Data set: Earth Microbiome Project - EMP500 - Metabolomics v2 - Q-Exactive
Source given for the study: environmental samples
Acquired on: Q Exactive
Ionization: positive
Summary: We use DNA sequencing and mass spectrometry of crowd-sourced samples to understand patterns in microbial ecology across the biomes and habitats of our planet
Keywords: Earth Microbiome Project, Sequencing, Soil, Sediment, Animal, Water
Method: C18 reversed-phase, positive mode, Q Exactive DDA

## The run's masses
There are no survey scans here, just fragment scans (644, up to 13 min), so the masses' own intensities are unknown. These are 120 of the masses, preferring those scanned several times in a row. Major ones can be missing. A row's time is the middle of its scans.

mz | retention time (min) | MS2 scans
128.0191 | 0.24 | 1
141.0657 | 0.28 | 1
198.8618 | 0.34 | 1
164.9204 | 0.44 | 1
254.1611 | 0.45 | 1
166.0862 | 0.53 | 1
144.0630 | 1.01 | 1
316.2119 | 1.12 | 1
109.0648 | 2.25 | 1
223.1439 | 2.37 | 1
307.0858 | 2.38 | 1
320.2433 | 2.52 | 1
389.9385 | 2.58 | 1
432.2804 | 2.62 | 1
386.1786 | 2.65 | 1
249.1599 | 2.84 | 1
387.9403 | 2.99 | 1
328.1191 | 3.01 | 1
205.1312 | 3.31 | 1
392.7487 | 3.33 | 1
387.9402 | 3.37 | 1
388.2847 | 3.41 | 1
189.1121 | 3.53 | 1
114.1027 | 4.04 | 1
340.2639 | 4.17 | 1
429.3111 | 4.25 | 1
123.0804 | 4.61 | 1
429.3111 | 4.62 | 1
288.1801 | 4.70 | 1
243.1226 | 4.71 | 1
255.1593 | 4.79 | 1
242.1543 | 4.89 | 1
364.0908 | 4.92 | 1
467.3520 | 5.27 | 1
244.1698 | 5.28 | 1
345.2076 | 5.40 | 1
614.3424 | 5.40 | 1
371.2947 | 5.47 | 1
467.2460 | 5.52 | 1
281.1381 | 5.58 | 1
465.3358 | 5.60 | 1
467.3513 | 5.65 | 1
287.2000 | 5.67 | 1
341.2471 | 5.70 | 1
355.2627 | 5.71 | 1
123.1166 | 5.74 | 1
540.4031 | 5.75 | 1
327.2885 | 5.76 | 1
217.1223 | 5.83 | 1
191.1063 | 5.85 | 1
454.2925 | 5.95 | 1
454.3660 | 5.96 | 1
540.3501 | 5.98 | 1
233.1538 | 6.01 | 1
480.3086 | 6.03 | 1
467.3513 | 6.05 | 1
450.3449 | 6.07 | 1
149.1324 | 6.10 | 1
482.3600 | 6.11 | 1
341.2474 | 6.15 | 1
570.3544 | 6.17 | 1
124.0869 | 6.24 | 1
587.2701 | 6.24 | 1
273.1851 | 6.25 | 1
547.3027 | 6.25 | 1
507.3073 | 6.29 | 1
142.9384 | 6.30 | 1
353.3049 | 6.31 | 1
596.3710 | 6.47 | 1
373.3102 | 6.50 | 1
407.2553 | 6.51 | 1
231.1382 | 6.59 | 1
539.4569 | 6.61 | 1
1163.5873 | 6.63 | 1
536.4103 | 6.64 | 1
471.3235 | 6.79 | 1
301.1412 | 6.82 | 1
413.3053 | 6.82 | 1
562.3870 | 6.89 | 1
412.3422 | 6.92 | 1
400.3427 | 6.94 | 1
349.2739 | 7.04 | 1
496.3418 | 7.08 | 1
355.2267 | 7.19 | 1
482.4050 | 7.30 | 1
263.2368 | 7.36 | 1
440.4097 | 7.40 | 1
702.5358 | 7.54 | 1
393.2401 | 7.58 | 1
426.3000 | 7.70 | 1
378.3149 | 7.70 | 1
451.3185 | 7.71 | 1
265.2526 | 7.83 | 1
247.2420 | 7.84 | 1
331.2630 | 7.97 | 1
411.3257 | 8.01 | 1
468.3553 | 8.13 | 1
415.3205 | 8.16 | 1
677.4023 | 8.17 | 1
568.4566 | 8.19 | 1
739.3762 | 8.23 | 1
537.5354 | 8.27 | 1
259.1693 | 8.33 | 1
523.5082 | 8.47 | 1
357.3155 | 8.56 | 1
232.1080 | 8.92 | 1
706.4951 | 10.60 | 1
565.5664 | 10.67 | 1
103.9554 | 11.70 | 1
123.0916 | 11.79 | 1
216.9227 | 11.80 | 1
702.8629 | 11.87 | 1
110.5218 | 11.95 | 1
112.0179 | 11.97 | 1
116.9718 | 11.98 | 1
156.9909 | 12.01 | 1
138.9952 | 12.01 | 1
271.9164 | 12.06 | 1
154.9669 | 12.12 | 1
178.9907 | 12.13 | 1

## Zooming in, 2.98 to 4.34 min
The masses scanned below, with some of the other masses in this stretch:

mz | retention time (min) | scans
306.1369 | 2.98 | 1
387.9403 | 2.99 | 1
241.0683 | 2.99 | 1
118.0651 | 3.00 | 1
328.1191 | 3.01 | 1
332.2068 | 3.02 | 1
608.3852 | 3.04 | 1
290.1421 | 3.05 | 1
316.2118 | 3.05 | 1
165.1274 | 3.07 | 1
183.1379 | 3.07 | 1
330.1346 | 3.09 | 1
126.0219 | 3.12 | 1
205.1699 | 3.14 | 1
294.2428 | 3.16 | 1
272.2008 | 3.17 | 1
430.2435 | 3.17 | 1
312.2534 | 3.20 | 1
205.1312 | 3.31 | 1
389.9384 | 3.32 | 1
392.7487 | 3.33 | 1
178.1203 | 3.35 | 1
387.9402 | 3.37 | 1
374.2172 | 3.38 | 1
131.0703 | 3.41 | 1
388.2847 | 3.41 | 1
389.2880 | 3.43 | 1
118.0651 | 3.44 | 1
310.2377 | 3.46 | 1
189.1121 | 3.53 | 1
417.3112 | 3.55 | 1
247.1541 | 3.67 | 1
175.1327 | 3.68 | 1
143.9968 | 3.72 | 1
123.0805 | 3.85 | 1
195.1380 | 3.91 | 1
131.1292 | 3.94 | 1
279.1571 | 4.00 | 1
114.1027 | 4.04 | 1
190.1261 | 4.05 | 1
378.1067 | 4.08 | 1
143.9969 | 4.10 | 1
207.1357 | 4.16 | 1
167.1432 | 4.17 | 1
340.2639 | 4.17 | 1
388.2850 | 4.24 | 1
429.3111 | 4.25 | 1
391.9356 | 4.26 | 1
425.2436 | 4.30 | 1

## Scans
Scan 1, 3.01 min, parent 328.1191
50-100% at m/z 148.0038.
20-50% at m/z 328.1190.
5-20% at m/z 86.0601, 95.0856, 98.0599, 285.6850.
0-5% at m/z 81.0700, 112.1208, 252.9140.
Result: C13H23NNaO5S+; most likely C13H23NO5S as [M+Na]+. No structure assigned.
Peaks:
- 328.1190 precursor
- 98.0599 C5H8NO+
- 95.0856 C7H11+
- 86.0601 C4H8NO+

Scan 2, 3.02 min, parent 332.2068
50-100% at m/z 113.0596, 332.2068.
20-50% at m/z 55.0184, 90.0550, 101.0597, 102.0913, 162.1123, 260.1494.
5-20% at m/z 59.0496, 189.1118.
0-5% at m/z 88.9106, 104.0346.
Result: Formula only (level 4): ion C16H30NO6+; adduct uncertain.
Peaks:
- 332.2068 precursor
- 260.1494 C12H22NO5+ (C4H8O lost)
- 189.1118 C9H17O4+
- 162.1123 C7H16NO3+
- 113.0596 C6H9O2+
- 104.0346 C3H6NO3+
- 102.0913 C5H12NO+
- 101.0597 C5H9O2+
- 90.0550 C3H8NO2+
- 59.0496 C3H7O+
- 55.0184 C3H3O+

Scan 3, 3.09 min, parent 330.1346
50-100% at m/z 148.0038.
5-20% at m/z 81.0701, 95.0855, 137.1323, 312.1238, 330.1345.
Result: C13H25NNaO5S+; most likely C13H25NO5S as [M+Na]+. No structure assigned.
Peaks:
- 330.1345 precursor
- 312.1238 C13H23NNaO4S+ (H2O lost)
- 137.1323 C10H17+
- 95.0855 C7H11+
- 81.0701 C6H9+

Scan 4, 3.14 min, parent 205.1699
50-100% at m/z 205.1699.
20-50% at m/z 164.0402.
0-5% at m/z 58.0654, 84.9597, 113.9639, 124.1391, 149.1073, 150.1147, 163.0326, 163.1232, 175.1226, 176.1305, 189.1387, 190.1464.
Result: Ion formula probably C13H21N2+. The call may need more than this one scan.

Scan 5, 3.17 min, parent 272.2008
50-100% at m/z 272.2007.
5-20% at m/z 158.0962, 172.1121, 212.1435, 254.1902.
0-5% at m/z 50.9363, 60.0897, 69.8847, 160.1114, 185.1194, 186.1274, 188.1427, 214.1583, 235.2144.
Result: C18H26NO+; most likely C18H25NO as [M+H]+. No structure assigned.
Peaks:
- 272.2007 precursor
- 254.1902 C18H24N+ (H2O lost)
- 214.1583 C15H20N+ (C3H6O lost)
- 212.1435 C15H18N+ (C3H8O lost)
- 188.1427 C13H18N+ (C5H8O lost)
- 186.1274 C13H16N+ (C5H10O lost)
- 185.1194 C13H15N+•
- 172.1121 C12H14N+
- 160.1114 C11H14N+
- 158.0962 C11H12N+

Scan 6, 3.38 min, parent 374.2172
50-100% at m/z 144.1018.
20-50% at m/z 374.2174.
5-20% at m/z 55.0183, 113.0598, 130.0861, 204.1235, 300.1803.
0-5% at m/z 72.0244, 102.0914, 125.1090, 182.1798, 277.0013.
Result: The ion is best explained as C18H32NO7+.
Peaks:
- 374.2174 precursor
- 300.1803 C15H26NO5+ (C3H6O2 lost)
- 204.1235 C9H18NO4+
- 113.0598 C6H9O2+
- 55.0183 C3H3O+

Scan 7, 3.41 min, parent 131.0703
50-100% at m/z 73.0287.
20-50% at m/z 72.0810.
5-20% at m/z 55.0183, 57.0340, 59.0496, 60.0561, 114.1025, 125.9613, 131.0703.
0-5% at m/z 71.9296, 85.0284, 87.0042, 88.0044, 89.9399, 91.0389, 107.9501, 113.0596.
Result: The ion is C6H11O3+.
Peaks:
- 131.0703 precursor
- 73.0287 C3H5O2+ (C3H6O lost)
- 59.0496 C3H7O+ (C3H4O2 lost)
- 57.0340 C3H5O+ (C3H6O2 lost)
- 55.0183 C3H3O+ (C3H8O2 lost)

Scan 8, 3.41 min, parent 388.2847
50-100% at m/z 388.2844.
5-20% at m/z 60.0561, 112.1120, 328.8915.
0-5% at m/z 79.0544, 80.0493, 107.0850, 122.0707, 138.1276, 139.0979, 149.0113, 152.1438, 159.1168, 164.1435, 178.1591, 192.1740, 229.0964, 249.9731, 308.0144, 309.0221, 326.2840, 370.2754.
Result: Ion formula probably C24H38NO3+.
Peaks:
- 388.2844 precursor
- 326.2840 C23H36N+ (CH2O3 lost)
- 192.1740 C13H22N+
- 178.1591 C12H20N+
- 164.1435 C11H18N+
- 159.1168 C12H15+
- 152.1438 C10H18N+
- 138.1276 C9H16N+
- 112.1120 C7H14N+
- 107.0850 C8H11+
- 80.0493 C5H6N+
- 79.0544 C6H7+

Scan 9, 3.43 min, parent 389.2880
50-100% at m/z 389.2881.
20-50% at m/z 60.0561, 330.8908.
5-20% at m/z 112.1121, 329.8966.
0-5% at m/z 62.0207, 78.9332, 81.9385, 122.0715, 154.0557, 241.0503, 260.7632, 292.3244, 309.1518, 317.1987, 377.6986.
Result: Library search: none. No formula scored well. Low-mass fragments fit 122.0715 C6H8N3+, 112.1121 C7H14N+.

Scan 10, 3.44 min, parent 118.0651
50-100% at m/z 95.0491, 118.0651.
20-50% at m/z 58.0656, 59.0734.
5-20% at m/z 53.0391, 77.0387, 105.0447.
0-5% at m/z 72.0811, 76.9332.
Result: The ion is C8H8N+.

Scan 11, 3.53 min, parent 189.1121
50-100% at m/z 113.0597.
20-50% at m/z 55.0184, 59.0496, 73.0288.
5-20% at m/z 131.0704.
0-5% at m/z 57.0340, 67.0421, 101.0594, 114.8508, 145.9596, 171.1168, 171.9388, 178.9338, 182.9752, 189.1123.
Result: The ion is C9H17O4+.
Peaks:
- 189.1123 precursor
- 131.0704 C6H11O3+ (C3H6O lost)
- 113.0597 C6H9O2+ (C3H8O2 lost)
- 73.0288 C3H5O2+
- 59.0496 C3H7O+
- 57.0340 C3H5O+
- 55.0184 C3H3O+

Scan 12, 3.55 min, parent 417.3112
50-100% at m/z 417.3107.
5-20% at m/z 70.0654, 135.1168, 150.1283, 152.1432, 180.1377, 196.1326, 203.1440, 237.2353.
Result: The ion is C25H41N2O3+.
Peaks:
- 417.3107 precursor
- 196.1326 C11H18NO2+
- 180.1377 C11H18NO+
- 152.1432 C10H18N+
- 150.1283 C10H16N+
- 135.1168 C10H15+
- 70.0654 C4H8N+

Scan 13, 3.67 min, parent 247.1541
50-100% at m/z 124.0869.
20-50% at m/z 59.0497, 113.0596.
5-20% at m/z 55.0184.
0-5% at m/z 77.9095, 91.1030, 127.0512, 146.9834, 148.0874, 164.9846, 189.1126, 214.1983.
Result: Ion formula probably C12H23O5+. Another ion of the same compound would help confirm this.

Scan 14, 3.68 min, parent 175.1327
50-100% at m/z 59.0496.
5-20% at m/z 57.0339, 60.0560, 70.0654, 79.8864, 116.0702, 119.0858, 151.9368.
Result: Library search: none. No formula scored well. Low-mass fragments fit 116.0702 C5H10NO2+, 59.0496 C3H7O+, 57.0339 C3H5O+.

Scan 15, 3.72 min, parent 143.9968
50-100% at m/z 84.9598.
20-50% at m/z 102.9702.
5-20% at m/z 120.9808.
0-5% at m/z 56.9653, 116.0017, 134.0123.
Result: Likely calcium adduct ion: CaC4H5N2Na+.

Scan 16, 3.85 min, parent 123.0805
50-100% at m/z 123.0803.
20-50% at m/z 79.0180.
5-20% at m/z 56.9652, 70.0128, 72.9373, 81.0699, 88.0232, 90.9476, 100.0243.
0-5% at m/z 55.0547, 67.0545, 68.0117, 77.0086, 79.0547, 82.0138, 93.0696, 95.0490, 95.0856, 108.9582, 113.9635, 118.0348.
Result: C8H11O+; most likely C8H10O as [M+H]+. No structure assigned.

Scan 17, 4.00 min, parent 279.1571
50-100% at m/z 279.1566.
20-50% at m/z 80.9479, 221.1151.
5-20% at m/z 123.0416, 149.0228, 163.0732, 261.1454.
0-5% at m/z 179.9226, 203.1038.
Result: C14H24NaO4+; most likely C14H24O4 as [M+Na]+. No structure assigned.
Peaks:
- 279.1566 precursor
- 261.1454 C14H22NaO3+ (H2O lost)
- 221.1151 C11H18NaO3+ (C3H6O lost)
- 203.1038 C11H16NaO2+ (C3H8O2 lost)
- 163.0732 C8H12NaO2+
- 123.0416 C5H8NaO2+

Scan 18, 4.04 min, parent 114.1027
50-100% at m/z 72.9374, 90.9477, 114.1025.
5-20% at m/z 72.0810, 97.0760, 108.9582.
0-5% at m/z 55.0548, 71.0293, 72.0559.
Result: Ion formula probably C5H12N3+. Some main peaks are unassigned, so the spectrum may be mixed.

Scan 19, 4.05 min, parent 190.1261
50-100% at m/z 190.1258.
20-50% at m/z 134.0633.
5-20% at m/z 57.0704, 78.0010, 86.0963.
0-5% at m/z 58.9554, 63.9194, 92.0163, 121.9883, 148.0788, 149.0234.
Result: C9H20NOS+; most likely C9H19NOS as [M+H]+. No structure assigned.
Peaks:
- 190.1258 precursor
- 148.0788 C6H14NOS+ (C3H6 lost)
- 134.0633 C5H12NOS+ (C4H8 lost)
- 92.0163 C2H6NOS+ (C7H14 lost)
- 86.0963 C5H12N+
- 78.0010 CH4NOS+
- 57.0704 C4H9+

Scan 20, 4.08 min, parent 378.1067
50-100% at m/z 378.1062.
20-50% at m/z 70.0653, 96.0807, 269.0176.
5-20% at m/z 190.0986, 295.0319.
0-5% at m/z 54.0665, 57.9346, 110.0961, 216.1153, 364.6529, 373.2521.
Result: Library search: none. No formula scored well. Low-mass fragments fit 110.0961 C7H12N+, 96.0807 C6H10N+, 70.0653 C4H8N+. Possible markers: 70.0653 (proline immonium).

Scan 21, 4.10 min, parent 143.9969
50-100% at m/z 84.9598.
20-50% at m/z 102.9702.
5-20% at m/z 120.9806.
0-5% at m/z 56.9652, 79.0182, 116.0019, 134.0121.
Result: Likely calcium adduct ion: CaC4H5N2Na+.

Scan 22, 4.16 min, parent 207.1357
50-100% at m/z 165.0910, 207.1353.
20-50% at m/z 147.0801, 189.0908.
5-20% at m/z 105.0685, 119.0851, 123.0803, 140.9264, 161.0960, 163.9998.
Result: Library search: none. No formula scored well. Low-mass fragments fit 147.0801 C10H11O+, 119.0851 C9H11+.

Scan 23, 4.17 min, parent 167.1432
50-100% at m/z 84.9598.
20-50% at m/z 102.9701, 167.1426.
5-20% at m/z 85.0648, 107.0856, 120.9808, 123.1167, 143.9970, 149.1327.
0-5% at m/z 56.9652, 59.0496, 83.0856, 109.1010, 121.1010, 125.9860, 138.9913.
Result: The ion is C11H19O+. Some main peaks are unassigned, so the spectrum may be mixed.

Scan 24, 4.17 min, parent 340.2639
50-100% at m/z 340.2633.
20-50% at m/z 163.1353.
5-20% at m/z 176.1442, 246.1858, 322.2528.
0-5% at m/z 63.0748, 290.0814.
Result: C23H34NO+; most likely C23H33NO as [M+H]+. No structure assigned. This scan alone may not settle the call.
Peaks:
- 340.2633 precursor
- 322.2528 C23H32N+ (H2O lost)
- 246.1858 C16H24NO+ (C7H10 lost)
- 176.1442 C12H18N+
- 163.1353 C11H17N+•

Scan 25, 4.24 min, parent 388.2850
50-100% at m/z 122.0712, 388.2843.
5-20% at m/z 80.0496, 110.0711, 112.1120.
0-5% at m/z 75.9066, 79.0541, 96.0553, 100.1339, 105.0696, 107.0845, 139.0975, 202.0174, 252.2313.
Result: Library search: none. No formula scored well. Low-mass fragments fit 139.0975 C6H11N4+, 122.0712 C6H8N3+, 112.1120 C7H14N+, 110.0711 C5H8N3+, 80.0496 C5H6N+.

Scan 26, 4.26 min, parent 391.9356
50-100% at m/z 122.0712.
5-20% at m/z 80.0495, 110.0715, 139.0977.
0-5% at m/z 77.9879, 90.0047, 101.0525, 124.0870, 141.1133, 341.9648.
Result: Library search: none. No formula scored well. Low-mass fragments fit 139.0977 C6H11N4+, 122.0712 C6H8N3+, 110.0715 C5H8N3+, 80.0495 C5H6N+.

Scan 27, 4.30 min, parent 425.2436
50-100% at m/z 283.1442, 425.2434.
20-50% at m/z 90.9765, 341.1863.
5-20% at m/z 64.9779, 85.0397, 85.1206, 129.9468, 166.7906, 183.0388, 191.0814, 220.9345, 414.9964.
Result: C25H33N2O4+; most likely C25H32N2O4 as [M+H]+. No structure assigned.
Peaks:
- 425.2434 precursor
- 341.1863 C20H25N2O3+ (C5H8O lost)
- 283.1442 C17H19N2O2+
- 191.0814 C10H11N2O2+
- 85.0397 C3H5N2O+

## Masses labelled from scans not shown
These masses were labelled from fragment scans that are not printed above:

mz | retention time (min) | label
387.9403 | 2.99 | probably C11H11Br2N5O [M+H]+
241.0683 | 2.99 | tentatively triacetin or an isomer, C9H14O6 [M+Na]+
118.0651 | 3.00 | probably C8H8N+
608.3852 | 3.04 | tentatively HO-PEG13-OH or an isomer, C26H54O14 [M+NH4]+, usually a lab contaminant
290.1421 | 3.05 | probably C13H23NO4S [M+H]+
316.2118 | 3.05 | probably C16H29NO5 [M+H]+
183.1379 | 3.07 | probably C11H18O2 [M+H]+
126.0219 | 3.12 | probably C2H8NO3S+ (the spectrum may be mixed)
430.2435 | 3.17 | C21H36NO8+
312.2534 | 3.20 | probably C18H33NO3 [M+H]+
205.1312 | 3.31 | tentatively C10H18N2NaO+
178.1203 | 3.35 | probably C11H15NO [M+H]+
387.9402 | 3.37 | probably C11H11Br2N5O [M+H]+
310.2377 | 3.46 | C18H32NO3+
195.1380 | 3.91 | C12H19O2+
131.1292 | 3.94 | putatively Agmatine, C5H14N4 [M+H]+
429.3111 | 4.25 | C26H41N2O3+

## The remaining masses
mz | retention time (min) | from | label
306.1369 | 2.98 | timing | probably [M+H]+ of the molecule that gives 328.1191 (C13H23NO5S)
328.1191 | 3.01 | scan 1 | probably C13H23NO5S [M+Na]+
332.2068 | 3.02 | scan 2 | C16H30NO6+
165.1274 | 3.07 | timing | probably [M+H-H2O]+ of the molecule that gives 183.1379 (C11H18O2)
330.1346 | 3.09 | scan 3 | probably C13H25NO5S [M+Na]+
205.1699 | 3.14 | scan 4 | tentatively C13H21N2+
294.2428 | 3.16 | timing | probably [M+H-H2O]+ of the molecule that gives 312.2534 (C18H33NO3)
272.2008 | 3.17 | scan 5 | probably C18H25NO [M+H]+
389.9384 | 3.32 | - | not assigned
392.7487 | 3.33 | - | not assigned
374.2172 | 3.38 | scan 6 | C18H32NO7+
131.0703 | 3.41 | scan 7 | C6H11O3+
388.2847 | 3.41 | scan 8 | tentatively C24H38NO3+
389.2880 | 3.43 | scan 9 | not assigned
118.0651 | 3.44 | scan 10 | probably C8H8N+
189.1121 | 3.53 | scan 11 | C9H17O4+
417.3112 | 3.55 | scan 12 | C25H41N2O3+
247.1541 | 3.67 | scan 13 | tentatively C12H23O5+
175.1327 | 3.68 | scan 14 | not assigned
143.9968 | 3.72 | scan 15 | probably a calcium adduct ion
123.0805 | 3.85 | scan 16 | probably C8H10O [M+H]+
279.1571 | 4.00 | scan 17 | probably C14H24O4 [M+Na]+
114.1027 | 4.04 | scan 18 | tentatively C5H12N3+ (the spectrum may be mixed)
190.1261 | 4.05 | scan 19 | probably C9H19NOS [M+H]+
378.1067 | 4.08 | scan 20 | not assigned
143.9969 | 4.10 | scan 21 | probably a calcium adduct ion
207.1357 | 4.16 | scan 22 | not assigned
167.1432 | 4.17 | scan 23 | probably C11H19O+ (the spectrum may be mixed)
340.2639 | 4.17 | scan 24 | probably C23H33NO [M+H]+
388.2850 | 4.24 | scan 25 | not assigned
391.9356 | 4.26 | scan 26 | not assigned
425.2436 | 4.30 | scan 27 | probably C25H32N2O4 [M+H]+

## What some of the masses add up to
- At 3.01 min, 2 masses probably come from one molecule, C13H23NO5S: 328.1191 [M+Na]+ and 306.1369 [M+H]+.
- At 3.07 min, 2 masses probably come from one molecule, C11H18O2: 183.1379 [M+H]+ and 165.1274 [M+H-H2O]+.
- At 3.20 min, 2 masses probably come from one molecule, C18H33NO3: 312.2534 [M+H]+ and 294.2428 [M+H-H2O]+.